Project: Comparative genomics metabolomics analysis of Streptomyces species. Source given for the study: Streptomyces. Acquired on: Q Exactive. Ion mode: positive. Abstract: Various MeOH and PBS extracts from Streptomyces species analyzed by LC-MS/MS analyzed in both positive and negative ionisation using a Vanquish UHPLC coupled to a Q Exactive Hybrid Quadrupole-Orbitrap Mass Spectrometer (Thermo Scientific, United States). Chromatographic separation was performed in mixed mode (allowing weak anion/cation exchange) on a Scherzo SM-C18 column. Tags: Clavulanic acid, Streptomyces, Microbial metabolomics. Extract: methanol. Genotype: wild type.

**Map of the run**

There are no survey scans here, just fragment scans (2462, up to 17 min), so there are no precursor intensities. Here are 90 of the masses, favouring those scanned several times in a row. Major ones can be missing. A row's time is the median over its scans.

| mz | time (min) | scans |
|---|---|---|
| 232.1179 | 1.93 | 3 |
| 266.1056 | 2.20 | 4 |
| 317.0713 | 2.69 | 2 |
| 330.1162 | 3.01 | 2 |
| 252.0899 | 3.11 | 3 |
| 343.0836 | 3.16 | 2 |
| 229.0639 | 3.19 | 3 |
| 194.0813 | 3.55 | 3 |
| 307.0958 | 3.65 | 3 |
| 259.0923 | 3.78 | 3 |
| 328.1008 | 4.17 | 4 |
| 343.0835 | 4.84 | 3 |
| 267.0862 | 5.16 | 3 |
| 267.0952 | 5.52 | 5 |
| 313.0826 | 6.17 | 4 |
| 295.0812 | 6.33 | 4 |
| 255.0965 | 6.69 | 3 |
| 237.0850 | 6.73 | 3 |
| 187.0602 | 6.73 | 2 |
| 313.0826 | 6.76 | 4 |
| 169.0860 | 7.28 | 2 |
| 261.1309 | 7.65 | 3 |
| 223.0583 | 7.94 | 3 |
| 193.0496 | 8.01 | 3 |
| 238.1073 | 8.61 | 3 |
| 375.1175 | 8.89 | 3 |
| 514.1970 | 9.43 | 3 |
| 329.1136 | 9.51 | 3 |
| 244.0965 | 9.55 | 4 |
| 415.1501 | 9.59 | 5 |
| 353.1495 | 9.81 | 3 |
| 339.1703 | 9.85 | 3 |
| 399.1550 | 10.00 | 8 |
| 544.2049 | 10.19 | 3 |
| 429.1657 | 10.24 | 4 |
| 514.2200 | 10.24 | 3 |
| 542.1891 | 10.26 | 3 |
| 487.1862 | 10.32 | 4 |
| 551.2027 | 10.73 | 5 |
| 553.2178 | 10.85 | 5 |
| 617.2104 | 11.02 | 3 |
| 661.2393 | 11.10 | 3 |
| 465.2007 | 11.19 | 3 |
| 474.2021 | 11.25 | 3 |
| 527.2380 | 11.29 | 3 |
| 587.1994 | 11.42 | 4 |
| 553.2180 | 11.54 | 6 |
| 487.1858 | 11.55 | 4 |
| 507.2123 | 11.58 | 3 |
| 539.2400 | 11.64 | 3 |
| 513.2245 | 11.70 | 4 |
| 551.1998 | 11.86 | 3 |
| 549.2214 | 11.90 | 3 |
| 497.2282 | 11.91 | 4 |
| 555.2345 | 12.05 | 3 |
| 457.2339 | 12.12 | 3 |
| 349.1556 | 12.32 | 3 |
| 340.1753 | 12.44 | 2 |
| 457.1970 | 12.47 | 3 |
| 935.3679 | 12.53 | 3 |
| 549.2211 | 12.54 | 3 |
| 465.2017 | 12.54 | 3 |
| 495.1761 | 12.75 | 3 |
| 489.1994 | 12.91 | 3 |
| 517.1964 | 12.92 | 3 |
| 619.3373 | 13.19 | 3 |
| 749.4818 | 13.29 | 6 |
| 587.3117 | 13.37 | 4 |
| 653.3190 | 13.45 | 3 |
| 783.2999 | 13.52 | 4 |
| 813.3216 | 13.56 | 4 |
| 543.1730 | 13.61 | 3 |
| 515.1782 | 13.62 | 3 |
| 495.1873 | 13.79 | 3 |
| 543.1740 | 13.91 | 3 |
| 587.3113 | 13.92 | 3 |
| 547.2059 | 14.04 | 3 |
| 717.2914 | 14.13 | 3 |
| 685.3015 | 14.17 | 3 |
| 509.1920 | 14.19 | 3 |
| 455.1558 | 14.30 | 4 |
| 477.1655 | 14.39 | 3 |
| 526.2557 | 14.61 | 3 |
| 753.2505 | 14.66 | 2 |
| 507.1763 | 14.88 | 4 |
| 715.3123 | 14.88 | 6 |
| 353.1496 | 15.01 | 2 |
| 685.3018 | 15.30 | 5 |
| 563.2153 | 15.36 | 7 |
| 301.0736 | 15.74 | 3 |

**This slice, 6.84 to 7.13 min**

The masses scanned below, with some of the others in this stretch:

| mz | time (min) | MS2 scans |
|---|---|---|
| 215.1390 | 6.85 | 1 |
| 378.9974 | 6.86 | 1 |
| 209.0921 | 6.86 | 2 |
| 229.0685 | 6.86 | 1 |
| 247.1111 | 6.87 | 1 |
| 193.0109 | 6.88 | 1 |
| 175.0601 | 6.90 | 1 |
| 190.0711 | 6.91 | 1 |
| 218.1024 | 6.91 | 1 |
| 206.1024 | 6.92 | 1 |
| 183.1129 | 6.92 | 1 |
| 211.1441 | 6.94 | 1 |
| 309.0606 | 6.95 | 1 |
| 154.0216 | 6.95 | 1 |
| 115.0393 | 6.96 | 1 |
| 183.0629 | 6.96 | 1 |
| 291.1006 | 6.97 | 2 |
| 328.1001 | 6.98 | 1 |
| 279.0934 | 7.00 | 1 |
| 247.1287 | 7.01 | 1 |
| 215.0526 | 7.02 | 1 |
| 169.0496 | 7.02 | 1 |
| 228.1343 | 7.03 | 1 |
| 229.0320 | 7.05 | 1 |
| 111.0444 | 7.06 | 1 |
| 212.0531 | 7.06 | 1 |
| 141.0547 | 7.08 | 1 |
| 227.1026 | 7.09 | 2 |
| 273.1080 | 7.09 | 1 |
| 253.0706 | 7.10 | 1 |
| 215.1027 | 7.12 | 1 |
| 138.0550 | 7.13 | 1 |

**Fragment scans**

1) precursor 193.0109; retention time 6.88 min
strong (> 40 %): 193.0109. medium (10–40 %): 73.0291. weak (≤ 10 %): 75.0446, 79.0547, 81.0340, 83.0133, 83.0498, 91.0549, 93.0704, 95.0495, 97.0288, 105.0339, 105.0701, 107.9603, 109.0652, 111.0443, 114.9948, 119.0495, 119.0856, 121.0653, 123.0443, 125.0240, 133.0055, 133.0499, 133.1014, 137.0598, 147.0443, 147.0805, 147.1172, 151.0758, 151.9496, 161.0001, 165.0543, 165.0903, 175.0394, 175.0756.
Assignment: Composition C7H6NaO5+; not identified further. This ion alone may not settle the call.

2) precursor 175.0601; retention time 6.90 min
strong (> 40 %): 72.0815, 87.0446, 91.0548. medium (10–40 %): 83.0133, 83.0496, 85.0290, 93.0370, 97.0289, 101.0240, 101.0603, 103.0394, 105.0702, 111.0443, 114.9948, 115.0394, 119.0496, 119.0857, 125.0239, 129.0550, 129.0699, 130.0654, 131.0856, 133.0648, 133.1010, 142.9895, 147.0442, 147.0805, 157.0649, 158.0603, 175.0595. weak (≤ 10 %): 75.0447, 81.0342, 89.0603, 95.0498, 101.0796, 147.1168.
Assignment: Neutral losses: CH2O2 to 129.0550, C2H4O2 to 115.0394, CH2O2 + H2O to 111.0443, C2H2O3 to 101.0603. Composition C7H11O5+; not identified further.

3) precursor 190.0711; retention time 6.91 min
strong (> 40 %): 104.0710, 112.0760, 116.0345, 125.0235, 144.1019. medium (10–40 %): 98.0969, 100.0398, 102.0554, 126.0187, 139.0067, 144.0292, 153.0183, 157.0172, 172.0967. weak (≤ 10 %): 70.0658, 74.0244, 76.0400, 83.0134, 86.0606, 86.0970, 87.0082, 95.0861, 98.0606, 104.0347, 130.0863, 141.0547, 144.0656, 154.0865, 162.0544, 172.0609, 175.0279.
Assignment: Likely formula C7H11NO5 ([M+H]+, ion C7H12NO5+). (p = 0.95)

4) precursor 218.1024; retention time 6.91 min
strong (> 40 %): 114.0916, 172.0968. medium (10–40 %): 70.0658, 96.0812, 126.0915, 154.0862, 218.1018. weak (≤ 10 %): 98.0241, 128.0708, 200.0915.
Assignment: Level 3: related to the [M+H]+ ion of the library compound, CCC(NC(C(=O)O)C(C)O)C(=O)O, with +C (+12.0000 Da). Ion C9H16NO5+, neutral C9H15NO5. Treat the relationship as a lead only.

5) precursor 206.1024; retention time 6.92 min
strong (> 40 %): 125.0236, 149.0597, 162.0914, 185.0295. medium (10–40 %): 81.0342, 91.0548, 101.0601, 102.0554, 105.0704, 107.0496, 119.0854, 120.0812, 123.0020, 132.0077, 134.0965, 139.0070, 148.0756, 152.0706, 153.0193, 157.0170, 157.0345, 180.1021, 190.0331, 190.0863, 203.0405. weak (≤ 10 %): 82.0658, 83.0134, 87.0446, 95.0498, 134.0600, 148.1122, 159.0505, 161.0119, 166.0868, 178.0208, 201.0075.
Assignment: Neutral losses: 3 H2O to 152.0706. Tentative composition C8H16NO5+. This ion alone may not settle the call. Some main peaks are unassigned, so the spectrum may be mixed.

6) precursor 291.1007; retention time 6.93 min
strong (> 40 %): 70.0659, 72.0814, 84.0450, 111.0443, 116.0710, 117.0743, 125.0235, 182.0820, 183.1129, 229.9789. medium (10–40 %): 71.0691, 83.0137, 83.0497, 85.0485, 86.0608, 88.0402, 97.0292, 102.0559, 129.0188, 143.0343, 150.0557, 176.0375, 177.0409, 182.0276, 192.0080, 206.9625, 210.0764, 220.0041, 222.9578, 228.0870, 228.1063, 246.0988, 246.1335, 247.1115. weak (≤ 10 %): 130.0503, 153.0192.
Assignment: Neutral losses: CO2 to 247.1115. Small ions: 125.0235 C6H5O3+, 116.0710 C5H10NO2+, 111.0443 C6H7O2+, 84.0450 C4H6NO+, 83.0497 C5H7O+. Possible markers: 84.0450 (glutamate or glutamine fragment). Candidate ion formulas, none certain: C11H19N2O5S+ 0.25.

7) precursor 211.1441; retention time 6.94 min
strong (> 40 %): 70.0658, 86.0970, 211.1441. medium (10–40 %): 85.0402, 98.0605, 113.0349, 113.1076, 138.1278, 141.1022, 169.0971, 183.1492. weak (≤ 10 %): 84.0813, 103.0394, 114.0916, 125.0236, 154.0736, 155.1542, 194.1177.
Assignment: Likely formula C11H18N2O2 ([M+H]+, ion C11H19N2O2+). (p = 0.97).
Chance of each structure for C11H18N2O2 [M+H]+:
Cyclo(proline-leucine), CC(C)CC1NC(=O)C2CCCN2C1=O, p=0.22
not listed, p=0.78

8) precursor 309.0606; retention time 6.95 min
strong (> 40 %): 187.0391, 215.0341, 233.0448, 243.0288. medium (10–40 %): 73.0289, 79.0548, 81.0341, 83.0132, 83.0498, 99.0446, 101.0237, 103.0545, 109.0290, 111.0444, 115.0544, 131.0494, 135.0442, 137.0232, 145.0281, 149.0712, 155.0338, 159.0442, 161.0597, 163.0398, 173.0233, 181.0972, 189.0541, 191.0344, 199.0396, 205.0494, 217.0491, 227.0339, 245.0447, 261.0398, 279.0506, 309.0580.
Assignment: Tentative composition C14H13O8+. (p = 0.90)

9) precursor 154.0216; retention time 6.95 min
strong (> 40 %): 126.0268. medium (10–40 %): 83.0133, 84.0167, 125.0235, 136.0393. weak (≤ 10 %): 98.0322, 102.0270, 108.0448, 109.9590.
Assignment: Neutral losses: CO to 126.0268. Small ions: 108.0448 C6H6NO+.

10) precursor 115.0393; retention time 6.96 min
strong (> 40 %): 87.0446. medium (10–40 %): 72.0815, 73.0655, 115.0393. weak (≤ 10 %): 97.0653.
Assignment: Composition C5H7O3+; not identified further. (p = 0.96)

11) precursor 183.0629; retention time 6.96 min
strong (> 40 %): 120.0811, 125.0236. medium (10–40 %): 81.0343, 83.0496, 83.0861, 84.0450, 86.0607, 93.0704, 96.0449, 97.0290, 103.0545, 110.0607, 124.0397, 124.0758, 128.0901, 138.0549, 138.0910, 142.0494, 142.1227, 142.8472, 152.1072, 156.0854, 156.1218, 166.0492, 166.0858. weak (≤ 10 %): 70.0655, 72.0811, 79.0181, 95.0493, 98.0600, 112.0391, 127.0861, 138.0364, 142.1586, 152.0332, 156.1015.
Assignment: Small ions: 138.0549 C7H8NO2+, 125.0236 C6H5O3+, 124.0397 C6H6NO2+, 110.0607 C6H8NO+, 83.0861 C6H11+.

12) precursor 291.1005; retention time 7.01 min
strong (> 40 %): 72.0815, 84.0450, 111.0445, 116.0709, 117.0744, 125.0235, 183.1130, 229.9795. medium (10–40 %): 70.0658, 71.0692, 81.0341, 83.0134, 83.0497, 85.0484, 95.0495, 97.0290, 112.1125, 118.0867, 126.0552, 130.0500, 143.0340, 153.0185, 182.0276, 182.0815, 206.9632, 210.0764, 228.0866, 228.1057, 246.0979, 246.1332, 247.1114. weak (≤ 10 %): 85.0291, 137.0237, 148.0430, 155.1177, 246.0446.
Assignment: Neutral losses: CO2 to 247.1114. Small ions: 125.0235 C6H5O3+, 116.0709 C5H10NO2+, 111.0445 C6H7O2+, 84.0450 C4H6NO+, 83.0497 C5H7O+. Possible markers: 84.0450 (glutamate or glutamine fragment). Candidate ion formulas, none certain: C11H19N2O5S+ 0.15.

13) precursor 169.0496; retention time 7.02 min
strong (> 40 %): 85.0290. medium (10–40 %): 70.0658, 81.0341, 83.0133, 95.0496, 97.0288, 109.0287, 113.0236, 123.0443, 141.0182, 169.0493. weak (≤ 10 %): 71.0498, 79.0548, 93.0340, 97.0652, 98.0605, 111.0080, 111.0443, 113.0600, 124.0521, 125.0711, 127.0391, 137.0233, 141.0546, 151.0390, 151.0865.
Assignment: Level 4: C8H9O4+.

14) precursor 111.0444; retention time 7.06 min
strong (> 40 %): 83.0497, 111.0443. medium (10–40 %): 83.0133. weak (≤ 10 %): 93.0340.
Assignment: Neutral losses: H2O to 93.0340, CO to 83.0497, C2H4 to 83.0133. Tentative composition C6H7O2+. May be an in-source fragment. (p = 0.71)

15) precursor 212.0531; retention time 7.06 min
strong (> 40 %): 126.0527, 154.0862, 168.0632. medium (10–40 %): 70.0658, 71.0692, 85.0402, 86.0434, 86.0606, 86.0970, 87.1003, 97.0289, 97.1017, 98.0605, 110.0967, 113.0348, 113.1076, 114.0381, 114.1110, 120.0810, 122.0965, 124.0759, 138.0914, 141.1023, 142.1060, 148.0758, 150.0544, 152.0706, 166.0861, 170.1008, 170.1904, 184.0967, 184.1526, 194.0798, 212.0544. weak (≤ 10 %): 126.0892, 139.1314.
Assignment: Neutral losses: CO2 to 168.0632, C3H2O3 to 126.0527. Tentative composition C7H11NNaO5+. This ion alone may not settle the call.

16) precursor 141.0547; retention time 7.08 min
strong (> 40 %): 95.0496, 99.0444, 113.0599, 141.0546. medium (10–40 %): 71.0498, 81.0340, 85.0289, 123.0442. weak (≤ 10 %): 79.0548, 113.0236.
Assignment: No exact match. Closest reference: patulin, O=C1C=C2C(=CCOC2O)O1 ([M+H]+ 155.0339), shifted by -13.9793 (+H2 -O). That gives C7H8O3 ([M+H]+). The formula is firmer than the structure.

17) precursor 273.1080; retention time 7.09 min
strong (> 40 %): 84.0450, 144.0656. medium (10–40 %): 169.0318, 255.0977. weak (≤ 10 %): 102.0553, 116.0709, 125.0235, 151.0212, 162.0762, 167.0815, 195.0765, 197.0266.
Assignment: Composition C11H17N2O6+; not identified further. (p = 1.00) Likely class: Carboxylic acids and derivatives.

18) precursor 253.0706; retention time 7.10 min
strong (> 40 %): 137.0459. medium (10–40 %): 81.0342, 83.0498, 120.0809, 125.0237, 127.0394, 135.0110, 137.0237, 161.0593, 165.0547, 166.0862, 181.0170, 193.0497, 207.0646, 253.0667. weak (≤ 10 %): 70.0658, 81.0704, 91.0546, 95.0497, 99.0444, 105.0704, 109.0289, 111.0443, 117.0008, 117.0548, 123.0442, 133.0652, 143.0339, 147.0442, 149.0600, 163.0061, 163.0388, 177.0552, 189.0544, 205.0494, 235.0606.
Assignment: Neutral losses: CH2O2 to 207.0646, C2H4O2 to 193.0497. Small ions: 137.0459 C5H5N4O+, 127.0394 C6H7O3+, 125.0237 C6H5O3+, 111.0443 C6H7O2+, 83.0498 C5H7O+.

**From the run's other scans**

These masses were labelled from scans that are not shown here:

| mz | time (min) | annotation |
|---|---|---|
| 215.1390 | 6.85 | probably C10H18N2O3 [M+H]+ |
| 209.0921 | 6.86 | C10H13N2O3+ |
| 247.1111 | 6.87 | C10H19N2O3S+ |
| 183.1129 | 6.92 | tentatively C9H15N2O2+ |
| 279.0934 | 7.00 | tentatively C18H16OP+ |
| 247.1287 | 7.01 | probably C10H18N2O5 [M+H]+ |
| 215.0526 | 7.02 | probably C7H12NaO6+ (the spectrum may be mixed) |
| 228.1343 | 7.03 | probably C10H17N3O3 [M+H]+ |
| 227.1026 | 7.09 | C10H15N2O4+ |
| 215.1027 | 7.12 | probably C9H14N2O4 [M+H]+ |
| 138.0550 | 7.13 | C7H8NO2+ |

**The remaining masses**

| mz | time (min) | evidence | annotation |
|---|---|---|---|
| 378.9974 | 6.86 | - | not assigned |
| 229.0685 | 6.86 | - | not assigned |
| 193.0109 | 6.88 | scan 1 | probably C7H6NaO5+ |
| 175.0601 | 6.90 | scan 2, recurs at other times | probably C7H11O5+ (perhaps background, or a peak's tail) |
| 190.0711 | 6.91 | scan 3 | probably C7H11NO5 [M+H]+ |
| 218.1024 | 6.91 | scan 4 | probably C9H15NO5 [M+H]+ |
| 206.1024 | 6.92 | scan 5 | tentatively C8H16NO5+ (the spectrum may be mixed) |
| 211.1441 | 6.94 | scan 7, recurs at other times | probably C11H18N2O2 [M+H]+ (perhaps background, or a peak's tail) |
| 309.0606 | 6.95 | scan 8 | tentatively C14H13O8+ |
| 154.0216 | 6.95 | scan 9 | not assigned |
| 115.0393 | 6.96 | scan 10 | C5H7O3+ |
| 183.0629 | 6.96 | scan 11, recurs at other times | not assigned (perhaps background, or a peak's tail) |
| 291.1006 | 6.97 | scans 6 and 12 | not assigned |
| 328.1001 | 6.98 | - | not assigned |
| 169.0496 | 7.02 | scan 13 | C8H9O4+ |
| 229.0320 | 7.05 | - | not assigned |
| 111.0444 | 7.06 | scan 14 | tentatively C6H7O2+ |
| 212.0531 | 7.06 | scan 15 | tentatively C7H11NNaO5+ |
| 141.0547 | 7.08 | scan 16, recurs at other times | probably C7H8O3 [M+H]+ (perhaps background, or a peak's tail) |
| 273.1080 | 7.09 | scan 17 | C11H17N2O6+ |
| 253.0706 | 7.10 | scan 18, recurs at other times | not assigned (perhaps background, or a peak's tail) |